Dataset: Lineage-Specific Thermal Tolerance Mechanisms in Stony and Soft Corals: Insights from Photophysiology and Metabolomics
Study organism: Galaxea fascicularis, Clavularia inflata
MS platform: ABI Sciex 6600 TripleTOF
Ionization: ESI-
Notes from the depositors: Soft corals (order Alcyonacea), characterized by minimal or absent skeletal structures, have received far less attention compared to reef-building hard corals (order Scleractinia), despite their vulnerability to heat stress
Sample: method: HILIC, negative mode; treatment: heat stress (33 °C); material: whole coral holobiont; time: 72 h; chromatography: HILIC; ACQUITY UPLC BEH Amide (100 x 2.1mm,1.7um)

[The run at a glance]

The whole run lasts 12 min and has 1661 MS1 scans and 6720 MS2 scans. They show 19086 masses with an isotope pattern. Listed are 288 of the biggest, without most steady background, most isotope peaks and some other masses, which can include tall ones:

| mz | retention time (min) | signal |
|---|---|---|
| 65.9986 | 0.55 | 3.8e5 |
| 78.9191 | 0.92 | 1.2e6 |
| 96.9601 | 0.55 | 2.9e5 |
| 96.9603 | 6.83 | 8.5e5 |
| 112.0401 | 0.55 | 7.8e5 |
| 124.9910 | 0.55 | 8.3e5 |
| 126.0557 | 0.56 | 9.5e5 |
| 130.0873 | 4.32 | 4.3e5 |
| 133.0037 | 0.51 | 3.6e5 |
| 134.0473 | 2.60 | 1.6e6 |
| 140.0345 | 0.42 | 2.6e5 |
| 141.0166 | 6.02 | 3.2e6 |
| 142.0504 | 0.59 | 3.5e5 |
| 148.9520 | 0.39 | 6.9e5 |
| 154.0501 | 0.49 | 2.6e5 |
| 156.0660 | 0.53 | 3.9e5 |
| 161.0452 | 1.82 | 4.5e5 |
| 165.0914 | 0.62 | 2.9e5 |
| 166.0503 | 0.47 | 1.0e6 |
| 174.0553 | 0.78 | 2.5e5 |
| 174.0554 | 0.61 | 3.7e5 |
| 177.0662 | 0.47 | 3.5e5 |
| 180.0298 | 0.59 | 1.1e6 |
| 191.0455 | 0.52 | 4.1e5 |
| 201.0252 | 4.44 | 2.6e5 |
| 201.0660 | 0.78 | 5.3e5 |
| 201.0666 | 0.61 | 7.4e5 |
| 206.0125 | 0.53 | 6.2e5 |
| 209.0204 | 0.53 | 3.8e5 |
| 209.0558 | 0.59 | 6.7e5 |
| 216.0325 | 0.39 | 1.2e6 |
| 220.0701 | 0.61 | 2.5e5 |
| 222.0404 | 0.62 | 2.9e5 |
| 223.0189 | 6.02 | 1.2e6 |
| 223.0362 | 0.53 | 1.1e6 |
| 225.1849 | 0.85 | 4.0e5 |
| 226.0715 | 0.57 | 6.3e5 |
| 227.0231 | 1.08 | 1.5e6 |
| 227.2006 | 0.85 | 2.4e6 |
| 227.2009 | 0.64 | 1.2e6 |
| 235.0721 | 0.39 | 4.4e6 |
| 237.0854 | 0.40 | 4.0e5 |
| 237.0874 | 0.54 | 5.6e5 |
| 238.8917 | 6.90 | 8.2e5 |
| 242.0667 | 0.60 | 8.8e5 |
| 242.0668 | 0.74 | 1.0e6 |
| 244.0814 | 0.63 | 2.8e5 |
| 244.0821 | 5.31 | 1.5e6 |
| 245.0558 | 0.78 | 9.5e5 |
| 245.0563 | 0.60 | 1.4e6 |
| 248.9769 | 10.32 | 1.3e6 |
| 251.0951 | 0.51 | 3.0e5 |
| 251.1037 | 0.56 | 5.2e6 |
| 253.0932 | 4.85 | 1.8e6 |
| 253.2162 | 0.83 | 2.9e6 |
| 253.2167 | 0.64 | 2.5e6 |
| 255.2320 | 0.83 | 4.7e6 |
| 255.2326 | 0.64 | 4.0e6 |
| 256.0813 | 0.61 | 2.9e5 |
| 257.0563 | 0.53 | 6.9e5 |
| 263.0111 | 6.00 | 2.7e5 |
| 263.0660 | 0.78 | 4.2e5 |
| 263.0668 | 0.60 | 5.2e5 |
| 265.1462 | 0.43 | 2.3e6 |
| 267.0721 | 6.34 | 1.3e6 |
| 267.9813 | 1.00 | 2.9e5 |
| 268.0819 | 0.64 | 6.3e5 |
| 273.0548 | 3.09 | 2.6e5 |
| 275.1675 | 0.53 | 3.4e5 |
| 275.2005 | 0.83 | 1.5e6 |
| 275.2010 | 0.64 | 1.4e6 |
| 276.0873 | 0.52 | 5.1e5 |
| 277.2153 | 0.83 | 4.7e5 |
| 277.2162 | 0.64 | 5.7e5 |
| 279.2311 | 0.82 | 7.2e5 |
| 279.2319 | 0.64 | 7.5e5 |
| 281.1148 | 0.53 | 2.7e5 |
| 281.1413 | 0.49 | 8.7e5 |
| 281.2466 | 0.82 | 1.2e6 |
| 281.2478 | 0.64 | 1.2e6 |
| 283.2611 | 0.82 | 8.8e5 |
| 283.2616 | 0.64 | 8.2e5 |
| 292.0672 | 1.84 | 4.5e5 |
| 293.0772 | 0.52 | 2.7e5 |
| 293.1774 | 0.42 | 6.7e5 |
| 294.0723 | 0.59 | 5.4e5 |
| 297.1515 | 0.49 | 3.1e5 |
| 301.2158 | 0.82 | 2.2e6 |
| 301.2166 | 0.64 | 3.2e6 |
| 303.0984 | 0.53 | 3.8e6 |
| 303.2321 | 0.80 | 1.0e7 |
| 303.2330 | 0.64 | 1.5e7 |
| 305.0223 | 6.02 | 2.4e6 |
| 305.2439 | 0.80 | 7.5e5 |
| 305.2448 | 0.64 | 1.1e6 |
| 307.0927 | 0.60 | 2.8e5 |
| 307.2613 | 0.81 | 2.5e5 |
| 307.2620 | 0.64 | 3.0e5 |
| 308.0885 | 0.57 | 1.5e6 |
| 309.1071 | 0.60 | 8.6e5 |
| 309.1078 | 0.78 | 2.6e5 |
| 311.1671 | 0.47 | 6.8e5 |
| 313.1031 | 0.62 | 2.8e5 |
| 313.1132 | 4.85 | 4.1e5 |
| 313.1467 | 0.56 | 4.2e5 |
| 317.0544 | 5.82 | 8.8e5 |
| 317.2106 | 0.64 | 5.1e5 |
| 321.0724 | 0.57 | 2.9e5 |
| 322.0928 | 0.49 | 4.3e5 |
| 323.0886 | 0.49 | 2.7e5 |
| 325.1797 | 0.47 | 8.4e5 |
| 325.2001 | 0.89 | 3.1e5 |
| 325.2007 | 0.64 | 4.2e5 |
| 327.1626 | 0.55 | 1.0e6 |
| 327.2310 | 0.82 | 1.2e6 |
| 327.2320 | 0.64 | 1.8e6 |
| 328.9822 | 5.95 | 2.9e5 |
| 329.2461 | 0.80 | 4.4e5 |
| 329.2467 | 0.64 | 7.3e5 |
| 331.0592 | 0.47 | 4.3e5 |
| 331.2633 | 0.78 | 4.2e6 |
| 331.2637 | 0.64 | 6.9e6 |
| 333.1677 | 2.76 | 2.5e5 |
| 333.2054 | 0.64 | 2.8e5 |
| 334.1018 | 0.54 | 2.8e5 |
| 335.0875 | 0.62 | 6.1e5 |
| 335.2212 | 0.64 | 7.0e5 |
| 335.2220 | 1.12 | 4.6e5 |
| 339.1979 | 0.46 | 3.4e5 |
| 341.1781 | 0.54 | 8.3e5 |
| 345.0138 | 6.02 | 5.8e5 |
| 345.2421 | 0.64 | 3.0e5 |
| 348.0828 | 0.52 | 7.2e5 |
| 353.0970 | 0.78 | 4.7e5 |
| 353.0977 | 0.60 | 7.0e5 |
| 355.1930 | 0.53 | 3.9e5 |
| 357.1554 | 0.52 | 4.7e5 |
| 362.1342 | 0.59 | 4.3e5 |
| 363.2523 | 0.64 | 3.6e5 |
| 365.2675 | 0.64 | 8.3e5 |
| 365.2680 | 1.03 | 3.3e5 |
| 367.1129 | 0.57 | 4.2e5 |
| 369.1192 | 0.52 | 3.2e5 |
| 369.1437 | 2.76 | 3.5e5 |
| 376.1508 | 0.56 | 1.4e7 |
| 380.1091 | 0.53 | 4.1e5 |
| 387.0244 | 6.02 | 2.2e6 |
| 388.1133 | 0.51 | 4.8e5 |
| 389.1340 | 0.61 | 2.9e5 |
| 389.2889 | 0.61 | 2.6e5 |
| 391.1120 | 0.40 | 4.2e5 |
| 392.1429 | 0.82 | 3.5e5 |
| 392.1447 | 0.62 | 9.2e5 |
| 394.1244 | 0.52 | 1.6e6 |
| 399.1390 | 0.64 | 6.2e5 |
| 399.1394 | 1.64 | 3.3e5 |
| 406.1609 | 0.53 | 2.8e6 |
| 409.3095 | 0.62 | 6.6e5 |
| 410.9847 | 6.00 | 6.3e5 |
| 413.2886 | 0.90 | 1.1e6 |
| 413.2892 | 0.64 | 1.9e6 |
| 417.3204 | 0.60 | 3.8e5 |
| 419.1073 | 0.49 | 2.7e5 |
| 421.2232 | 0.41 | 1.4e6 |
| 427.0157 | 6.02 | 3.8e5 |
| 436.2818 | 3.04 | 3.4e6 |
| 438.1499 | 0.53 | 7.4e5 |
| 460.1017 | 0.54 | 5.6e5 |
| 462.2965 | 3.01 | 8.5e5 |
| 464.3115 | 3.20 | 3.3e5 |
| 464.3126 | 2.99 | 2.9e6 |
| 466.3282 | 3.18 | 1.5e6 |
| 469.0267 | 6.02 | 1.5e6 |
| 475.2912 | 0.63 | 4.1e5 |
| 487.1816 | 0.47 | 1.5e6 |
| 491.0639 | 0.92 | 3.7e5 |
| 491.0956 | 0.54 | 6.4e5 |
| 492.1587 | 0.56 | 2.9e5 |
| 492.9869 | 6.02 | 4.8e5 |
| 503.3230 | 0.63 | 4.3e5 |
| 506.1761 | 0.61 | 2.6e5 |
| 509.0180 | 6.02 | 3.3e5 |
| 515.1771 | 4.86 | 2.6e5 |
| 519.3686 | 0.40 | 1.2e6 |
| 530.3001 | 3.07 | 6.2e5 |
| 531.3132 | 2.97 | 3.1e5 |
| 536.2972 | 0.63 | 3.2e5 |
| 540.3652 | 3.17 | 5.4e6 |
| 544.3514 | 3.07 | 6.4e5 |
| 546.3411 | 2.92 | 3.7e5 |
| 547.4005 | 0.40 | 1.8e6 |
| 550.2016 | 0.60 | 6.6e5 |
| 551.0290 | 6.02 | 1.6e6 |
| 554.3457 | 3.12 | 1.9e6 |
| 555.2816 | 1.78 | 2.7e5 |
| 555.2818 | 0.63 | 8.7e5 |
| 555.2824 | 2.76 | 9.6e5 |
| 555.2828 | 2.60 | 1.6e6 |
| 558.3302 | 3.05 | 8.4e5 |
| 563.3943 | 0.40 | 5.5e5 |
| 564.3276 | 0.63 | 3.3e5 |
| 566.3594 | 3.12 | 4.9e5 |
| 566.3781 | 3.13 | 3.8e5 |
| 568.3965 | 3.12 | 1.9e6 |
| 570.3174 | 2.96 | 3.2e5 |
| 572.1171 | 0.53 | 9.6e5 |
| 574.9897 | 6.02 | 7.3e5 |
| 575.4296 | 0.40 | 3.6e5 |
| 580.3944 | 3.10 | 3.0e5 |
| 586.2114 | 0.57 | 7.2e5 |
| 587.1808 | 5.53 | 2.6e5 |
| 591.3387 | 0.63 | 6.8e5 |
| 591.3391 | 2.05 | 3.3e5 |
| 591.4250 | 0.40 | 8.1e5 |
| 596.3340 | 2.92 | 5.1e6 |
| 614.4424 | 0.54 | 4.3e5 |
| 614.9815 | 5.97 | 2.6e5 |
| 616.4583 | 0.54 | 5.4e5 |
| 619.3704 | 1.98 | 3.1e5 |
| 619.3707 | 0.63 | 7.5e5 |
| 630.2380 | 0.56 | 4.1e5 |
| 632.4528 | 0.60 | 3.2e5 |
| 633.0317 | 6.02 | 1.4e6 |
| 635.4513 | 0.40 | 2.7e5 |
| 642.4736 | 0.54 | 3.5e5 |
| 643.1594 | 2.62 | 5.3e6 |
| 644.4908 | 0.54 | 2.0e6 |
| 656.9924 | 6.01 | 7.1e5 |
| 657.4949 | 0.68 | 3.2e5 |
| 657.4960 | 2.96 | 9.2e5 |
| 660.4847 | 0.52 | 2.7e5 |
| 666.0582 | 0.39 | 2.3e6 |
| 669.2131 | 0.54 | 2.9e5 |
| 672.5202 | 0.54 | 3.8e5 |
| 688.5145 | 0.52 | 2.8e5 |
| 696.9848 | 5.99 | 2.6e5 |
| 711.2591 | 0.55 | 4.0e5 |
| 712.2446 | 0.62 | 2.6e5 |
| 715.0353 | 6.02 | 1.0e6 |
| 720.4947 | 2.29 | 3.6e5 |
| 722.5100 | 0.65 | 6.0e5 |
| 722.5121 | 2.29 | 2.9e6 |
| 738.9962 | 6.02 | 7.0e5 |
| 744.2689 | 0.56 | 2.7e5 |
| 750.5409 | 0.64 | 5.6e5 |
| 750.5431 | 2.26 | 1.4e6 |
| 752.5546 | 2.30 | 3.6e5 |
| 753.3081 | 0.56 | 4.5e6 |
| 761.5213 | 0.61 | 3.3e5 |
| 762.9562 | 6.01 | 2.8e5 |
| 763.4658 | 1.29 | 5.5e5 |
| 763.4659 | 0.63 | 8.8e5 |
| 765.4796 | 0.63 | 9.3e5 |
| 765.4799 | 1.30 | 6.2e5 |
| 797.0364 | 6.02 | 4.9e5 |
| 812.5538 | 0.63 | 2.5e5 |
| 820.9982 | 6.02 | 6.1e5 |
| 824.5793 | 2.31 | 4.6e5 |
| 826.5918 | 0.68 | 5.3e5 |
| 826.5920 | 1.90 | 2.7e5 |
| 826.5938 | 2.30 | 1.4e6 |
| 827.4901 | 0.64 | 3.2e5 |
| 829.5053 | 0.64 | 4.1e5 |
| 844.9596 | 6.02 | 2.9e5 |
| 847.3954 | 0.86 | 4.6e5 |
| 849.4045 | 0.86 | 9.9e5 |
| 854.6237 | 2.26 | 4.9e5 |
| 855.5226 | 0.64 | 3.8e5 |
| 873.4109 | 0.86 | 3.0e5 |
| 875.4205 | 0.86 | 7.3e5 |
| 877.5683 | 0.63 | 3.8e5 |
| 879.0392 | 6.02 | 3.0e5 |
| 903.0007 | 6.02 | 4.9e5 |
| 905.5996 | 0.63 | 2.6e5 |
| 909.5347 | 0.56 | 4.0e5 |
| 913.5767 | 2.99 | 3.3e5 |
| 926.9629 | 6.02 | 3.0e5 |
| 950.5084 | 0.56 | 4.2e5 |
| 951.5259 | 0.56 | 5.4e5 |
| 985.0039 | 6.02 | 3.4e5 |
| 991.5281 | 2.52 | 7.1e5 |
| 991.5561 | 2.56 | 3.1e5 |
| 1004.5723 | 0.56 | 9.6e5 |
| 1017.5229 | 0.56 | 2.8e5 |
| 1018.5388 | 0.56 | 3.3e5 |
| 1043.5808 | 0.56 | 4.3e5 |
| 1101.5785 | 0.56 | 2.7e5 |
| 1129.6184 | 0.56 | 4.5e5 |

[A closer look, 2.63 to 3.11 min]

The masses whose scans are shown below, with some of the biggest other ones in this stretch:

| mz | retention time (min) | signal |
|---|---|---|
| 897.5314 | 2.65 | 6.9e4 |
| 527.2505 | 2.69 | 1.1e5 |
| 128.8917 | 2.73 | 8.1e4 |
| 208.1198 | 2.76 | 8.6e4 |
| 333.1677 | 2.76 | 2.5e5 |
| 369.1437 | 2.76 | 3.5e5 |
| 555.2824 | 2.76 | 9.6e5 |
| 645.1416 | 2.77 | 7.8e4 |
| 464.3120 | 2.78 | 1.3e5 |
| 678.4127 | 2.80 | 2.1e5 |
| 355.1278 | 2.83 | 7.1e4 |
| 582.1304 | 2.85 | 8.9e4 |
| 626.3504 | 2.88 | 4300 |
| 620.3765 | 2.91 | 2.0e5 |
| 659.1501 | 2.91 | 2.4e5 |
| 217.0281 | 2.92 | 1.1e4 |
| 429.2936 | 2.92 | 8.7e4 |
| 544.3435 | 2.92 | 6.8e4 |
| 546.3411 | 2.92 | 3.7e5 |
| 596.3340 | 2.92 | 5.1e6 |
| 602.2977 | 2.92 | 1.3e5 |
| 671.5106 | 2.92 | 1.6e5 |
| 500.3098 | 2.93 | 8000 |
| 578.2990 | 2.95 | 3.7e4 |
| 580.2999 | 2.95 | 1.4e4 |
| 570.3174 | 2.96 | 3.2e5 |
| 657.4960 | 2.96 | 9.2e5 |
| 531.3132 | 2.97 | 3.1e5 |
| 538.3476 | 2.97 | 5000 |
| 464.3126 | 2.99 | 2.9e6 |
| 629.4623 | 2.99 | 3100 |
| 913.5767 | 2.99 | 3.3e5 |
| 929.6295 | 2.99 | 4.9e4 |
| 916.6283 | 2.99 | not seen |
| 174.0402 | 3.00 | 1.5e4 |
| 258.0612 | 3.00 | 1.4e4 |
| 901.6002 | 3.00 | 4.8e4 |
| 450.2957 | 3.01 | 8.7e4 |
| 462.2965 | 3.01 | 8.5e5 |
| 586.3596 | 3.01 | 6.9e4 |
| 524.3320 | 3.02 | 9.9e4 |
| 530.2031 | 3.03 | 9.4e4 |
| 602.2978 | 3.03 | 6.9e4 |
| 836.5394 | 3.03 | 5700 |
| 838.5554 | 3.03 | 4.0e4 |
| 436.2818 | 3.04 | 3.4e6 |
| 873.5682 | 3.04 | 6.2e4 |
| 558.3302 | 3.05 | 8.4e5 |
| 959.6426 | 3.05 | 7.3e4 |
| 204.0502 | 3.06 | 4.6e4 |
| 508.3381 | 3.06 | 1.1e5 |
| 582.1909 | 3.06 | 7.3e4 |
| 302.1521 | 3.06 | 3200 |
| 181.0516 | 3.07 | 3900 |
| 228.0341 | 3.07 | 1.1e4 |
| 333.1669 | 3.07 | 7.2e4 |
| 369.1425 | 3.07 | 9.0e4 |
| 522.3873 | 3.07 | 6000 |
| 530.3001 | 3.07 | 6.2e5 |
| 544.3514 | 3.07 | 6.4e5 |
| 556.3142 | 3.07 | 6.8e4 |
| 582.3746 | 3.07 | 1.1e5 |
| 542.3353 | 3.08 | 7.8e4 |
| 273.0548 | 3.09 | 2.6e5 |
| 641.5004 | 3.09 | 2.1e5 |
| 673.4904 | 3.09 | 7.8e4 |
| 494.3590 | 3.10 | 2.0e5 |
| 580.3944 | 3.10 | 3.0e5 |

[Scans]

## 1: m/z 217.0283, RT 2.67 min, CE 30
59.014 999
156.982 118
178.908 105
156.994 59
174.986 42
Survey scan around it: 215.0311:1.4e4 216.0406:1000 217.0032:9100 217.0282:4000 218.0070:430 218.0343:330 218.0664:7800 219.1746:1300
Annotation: Tentative composition C7H9N2O4S-. A better scan would help confirm this. The spectrum may be mixed.
Annotated peaks: 59.014 C2H3O2-

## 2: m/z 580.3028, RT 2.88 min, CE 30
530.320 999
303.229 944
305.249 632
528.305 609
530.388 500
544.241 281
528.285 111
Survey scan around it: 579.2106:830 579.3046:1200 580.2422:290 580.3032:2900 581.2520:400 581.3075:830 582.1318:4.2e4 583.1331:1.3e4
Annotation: Tentative composition C28H50ClNO7P-. The selected precursor is its M+2 isotope peak.

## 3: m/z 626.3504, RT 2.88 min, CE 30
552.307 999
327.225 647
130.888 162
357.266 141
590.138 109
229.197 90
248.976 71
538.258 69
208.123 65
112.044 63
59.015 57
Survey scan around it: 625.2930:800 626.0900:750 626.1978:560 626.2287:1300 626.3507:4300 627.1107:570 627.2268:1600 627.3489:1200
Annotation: Probably LPC 22:6, C30H50NO7P, as [M+CH3COO]-. A better scan would help confirm this.
Annotated peaks: 59.015 C2H3O2- | 229.197 C17H25- | 357.266 C20H37O5- | 538.258 C27H41NO8P- loss of C5H12O | 552.307 C29H47NO7P- loss of C3H6O2

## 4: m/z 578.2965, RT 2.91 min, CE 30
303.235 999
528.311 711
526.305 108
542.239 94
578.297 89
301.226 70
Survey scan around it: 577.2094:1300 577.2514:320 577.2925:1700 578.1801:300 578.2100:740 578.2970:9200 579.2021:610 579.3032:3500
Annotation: Ion C28H50ClNO7P-, likely [M+Cl]- of C28H50NO7P; structure open. Likely class: Glycerophospholipids.
Annotated peaks: 303.235 C20H31O2- | 578.297 precursor

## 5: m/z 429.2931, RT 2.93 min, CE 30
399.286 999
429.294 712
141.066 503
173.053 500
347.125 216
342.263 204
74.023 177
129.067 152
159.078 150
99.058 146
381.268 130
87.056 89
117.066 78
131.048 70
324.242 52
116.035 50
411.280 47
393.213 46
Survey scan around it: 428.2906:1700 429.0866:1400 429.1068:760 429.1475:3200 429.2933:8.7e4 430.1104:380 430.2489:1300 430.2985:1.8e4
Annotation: Ion C22H41N2O6-, likely [M-H]- of C22H42N2O6; structure open.
Possible structures for C22H42N2O6 [M-H]- (probability): N-3-hydroxy-13-methyl-hexadecanoyl glycyl-serine, CC(C)CCCCCCCCCCCC(O)CC(=O)NCC(=O)NC(CO)C(=O)O (0.24) | CCCCCCCCCCCCCCC(O)CC(=O)NCC(=O)NC(CO)C(=O)O (in silico) (0.08) | none of these (0.68)
Annotated peaks: 74.023 C2H4NO2- | 87.056 C3H7N2O- | 99.058 C4H7N2O- | 116.035 C4H6NO3- | 117.066 C4H9N2O2- | 129.067 C5H9N2O2- | 141.066 C6H9N2O2- | 159.078 C6H11N2O3- | 342.263 C19H36NO4- loss of C3H5NO2 | 399.286 C21H39N2O5- loss of CH2O | 429.294 precursor

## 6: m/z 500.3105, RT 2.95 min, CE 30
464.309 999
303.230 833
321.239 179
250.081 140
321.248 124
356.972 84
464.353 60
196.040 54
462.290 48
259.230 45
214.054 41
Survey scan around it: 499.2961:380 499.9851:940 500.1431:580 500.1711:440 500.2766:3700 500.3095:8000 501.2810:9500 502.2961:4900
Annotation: Tentative composition C24H48NNaO6P-. This ion alone may not settle the call.

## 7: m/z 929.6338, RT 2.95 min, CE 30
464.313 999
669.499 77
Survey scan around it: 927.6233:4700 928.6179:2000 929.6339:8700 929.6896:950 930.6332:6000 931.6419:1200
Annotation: The ion is C46H95N2O12P2-. Likely class: Glycerophospholipids. This ion alone may not settle the call.

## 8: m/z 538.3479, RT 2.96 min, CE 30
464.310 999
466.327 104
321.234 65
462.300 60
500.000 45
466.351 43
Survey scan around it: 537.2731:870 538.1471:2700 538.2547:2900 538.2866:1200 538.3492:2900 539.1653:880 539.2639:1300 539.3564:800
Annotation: Tentative composition C26H53NO8P-. This ion alone may not settle the call. The spectrum may be mixed.
Annotated peaks: 462.300 C23H45NO6P- loss of C3H8O2 | 464.310 C23H47NO6P- loss of C3H6O2 | 466.327 C23H49NO6P- loss of C3H4O2

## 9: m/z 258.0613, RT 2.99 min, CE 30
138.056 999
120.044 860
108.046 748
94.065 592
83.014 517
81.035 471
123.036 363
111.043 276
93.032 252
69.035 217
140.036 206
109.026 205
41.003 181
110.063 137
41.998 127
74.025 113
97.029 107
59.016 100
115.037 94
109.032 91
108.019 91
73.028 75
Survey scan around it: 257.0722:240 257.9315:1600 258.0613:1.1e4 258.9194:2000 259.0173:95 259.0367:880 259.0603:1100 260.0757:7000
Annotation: Ion C10H12NO7-, likely [M-H]- of C10H13NO7; structure open.
Annotated peaks: 41.003 C2HO- | 41.998 CNO- | 69.035 C4H5O- | 73.028 C3H5O2- | 74.025 C2H4NO2- | 81.035 C5H5O- | 83.014 C4H3O2- | 94.065 C6H8N- | 97.029 C5H5O2- | 108.046 C6H6NO- | 110.063 C6H8NO- | 138.056 C7H8NO2- | 140.036 C6H6NO3-

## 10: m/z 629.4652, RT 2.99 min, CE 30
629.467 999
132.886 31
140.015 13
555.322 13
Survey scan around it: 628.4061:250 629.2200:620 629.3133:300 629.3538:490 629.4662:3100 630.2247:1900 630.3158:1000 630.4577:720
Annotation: Tentative composition C34H66N2O6P-.

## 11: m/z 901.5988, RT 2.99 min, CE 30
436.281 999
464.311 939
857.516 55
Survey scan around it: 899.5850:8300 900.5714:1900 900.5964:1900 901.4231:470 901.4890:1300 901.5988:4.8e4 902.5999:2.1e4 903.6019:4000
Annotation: The ion is C44H91N2O12P2-. This ion alone may not settle the call.

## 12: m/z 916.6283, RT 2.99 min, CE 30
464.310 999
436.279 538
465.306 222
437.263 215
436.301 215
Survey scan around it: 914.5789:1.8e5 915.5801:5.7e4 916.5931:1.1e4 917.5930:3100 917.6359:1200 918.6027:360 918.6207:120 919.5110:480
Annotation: Tentatively the lipid PS 41:2 (C47H88NO10P, [M+CH3COO]-).

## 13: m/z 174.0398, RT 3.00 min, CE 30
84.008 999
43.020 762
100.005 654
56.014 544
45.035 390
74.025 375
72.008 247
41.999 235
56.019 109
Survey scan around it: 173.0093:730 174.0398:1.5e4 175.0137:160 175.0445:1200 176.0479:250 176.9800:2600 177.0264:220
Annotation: The ion is C6H8NO5-.
Annotated peaks: 41.999 CNO- | 43.020 C2H3O- | 45.035 C2H5O- | 56.014 C2H2NO- | 72.008 C2H2NO2- | 74.025 C2H4NO2- | 84.008 C3H2NO2- loss of C3H6O3 | 100.005 C3H2NO3- loss of C3H6O2

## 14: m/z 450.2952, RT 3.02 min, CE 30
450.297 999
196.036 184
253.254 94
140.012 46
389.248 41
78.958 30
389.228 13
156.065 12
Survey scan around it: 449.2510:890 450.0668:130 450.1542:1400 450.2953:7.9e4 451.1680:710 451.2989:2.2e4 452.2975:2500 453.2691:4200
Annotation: The ion is C22H45NO6P-. Likely class: Glycerophospholipids.
Annotated peaks: 78.958 O3P- | 140.012 C2H7NO4P- | 196.036 C5H11NO5P- | 253.254 C17H33O- | 389.248 C20H38O5P- loss of C2H7NO | 450.297 precursor

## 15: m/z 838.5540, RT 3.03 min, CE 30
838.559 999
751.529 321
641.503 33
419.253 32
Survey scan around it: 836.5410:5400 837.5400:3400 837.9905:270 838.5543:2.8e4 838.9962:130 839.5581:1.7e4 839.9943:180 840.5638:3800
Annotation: [M-H]- of PS 40:4, C46H82NO10P.

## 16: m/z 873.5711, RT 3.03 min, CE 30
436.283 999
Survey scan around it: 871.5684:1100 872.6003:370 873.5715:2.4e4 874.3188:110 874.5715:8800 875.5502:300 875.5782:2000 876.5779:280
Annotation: The ion is C42H87N2O12P2-. This ion alone may not settle the call.

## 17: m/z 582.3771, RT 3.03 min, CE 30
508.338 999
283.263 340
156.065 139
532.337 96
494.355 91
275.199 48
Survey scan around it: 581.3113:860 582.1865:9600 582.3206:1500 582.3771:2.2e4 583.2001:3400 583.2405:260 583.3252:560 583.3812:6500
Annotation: Probably LPC 18:0, C26H54NO7P, as [M+CH3COO]-. A better scan would help confirm this.
Annotated peaks: 156.065 C7H10NO3- | 275.199 C18H27O2- | 283.263 C18H35O2- | 508.338 C25H51NO7P- loss of C3H6O2 | 532.337 C27H51NO7P-

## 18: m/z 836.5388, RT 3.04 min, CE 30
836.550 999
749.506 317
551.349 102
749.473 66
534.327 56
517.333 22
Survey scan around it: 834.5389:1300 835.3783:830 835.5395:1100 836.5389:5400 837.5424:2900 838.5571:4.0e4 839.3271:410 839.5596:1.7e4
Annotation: Tentative composition C46H79NO10P-.

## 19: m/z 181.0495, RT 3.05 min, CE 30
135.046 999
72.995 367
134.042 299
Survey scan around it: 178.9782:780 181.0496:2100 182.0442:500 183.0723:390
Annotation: The ion is C9H9O4-.
Annotated peaks: 135.046 C8H7O2- loss of CH2O2

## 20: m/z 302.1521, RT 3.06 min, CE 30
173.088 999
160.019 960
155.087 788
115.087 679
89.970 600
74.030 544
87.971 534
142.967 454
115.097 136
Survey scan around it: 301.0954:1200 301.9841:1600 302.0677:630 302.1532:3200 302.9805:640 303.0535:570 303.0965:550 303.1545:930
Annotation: Tentative composition C16H20N3O3-. Much of the strong signal is not assigned to this ion.

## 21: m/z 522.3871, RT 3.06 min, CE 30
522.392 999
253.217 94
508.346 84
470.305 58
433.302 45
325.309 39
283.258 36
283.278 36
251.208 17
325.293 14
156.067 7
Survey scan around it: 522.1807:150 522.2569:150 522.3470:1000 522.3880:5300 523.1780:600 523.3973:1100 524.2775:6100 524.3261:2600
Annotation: Tentative composition C27H57NO6P-. This ion alone may not settle the call.

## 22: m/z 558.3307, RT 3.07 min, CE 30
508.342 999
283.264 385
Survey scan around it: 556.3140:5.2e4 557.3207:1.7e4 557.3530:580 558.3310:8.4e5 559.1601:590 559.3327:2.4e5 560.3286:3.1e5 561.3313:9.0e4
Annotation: Elutes with scan 17, and together they fit one molecule, C26H54NO7P, as [M+CH3COO]- there and [M+Cl]- here. That would make the ion C26H54ClNO7P-.

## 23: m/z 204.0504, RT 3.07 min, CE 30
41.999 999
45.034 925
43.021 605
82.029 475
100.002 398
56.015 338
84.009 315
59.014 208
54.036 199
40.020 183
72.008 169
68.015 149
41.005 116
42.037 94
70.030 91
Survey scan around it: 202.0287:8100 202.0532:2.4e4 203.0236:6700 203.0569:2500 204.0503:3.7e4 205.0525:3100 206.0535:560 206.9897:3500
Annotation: Ion C7H10NO6-, likely [M-H]- of C7H11NO6; structure open.
Possible structures for C7H11NO6 [M-H]- (probability): 2-[(2-ethoxy-2-oxoacetyl)amino]-3-hydroxypropanoic acid, CCOC(=O)C(=O)NC(CO)C(=O)O (0.40) | none of these (0.60)
Annotated peaks: 40.020 C2H2N- | 41.005 C2HO- | 41.999 CNO- | 42.037 C2H4N- | 43.021 C2H3O- | 45.034 C2H5O- | 54.036 C3H4N- | 56.015 C2H2NO- | 59.014 C2H3O2- | 68.015 C3H2NO- | 70.030 C3H4NO- | 72.008 C2H2NO2- | 82.029 C4H4NO- | 84.009 C3H2NO2-

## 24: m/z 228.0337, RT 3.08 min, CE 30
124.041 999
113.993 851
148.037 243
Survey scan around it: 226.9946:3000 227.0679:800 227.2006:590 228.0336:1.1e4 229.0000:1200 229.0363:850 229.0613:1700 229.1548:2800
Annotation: Tentative composition C9H10NO4S-. This ion alone may not settle the call.

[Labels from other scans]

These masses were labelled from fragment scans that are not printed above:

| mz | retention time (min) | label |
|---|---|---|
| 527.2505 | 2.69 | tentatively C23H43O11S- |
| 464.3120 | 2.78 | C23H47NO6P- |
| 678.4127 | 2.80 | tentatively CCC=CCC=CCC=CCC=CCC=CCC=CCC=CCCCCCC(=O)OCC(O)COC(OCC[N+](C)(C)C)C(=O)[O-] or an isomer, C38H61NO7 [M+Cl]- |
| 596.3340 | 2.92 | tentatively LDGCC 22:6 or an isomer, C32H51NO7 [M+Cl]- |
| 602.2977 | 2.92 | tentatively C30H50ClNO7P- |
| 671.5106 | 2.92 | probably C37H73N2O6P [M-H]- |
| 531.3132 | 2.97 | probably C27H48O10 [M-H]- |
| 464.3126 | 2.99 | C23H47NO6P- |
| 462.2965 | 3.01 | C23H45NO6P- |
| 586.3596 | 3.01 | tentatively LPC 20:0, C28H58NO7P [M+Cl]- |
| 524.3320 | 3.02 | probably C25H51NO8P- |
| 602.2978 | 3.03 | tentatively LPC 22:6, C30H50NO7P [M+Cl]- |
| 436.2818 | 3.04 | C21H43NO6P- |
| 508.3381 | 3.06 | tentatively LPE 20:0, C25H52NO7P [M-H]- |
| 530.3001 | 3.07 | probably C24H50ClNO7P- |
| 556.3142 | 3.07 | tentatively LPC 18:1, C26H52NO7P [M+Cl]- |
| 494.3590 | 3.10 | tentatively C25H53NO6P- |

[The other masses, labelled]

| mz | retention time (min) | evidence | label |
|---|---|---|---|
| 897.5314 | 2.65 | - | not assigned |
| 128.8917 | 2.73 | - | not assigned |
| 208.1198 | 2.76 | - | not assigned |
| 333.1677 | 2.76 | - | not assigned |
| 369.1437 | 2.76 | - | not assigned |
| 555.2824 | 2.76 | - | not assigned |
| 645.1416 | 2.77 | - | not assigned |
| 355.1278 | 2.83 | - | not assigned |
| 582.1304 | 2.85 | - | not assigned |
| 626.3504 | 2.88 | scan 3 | likely LPC 22:6, C30H50NO7P [M+CH3COO]- |
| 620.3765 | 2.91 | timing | probably [M+CH3COO]- of the molecule that gives 596.3340 (tentatively LDGCC 22:6 or an isomer) |
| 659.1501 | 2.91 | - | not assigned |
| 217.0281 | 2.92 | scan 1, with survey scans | probably an isotope peak of 215.0316, and not the ion that its scan alone suggests |
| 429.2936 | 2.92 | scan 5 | probably C22H42N2O6 [M-H]- |
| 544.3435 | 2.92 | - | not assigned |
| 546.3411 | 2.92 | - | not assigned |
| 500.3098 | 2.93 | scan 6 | tentatively C24H48NNaO6P- |
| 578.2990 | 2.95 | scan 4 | probably C28H50NO7P [M+Cl]- |
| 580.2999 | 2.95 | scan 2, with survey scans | probably an isotope peak of 578.2990 |
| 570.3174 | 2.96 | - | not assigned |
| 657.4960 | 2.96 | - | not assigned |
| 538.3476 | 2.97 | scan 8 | tentatively C26H53NO8P- (the spectrum may be mixed) |
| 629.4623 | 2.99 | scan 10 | tentatively C34H66N2O6P- |
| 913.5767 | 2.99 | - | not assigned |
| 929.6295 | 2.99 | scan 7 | probably C46H95N2O12P2- |
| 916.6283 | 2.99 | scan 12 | tentatively PS 41:2, C47H88NO10P [M+CH3COO]- (not in the survey scan, so doubtful) |
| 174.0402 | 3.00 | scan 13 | C6H8NO5- |
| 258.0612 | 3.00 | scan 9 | probably C10H13NO7 [M-H]- |
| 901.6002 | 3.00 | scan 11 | probably C44H91N2O12P2- |
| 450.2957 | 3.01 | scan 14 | C22H45NO6P- |
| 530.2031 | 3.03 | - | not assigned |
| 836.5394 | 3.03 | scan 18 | tentatively C46H79NO10P- |
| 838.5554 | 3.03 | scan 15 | PS 40:4, C46H82NO10P [M-H]- |
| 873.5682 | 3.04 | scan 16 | probably C42H87N2O12P2- |
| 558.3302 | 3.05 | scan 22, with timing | probably [M+Cl]- of the molecule that gives 582.3746 (likely LPC 18:0) |
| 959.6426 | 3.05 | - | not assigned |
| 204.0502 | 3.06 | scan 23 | probably C7H11NO6 [M-H]- |
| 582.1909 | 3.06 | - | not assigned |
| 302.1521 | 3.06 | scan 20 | tentatively C16H20N3O3- (the spectrum may be mixed) |
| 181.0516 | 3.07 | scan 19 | C9H9O4- |
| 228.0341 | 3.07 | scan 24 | tentatively C9H10NO4S- |
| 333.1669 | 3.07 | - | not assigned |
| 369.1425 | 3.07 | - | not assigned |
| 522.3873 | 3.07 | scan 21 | tentatively C27H57NO6P- |
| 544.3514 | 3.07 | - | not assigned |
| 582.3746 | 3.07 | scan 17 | likely LPC 18:0, C26H54NO7P [M+CH3COO]- |
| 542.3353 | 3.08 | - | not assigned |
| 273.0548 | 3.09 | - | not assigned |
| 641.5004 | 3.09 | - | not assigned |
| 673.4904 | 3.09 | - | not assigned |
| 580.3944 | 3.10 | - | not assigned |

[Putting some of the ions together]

- At 2.92 min, 2 masses probably come from one molecule, tentatively LDGCC 22:6 or an isomer (C32H51NO7): 596.3340 [M+Cl]- and 620.3765 [M+CH3COO]-.
- At 3.07 min, 2 masses probably come from one molecule, likely LPC 18:0 (C26H54NO7P): 582.3746 [M+CH3COO]- and 558.3302 [M+Cl]-.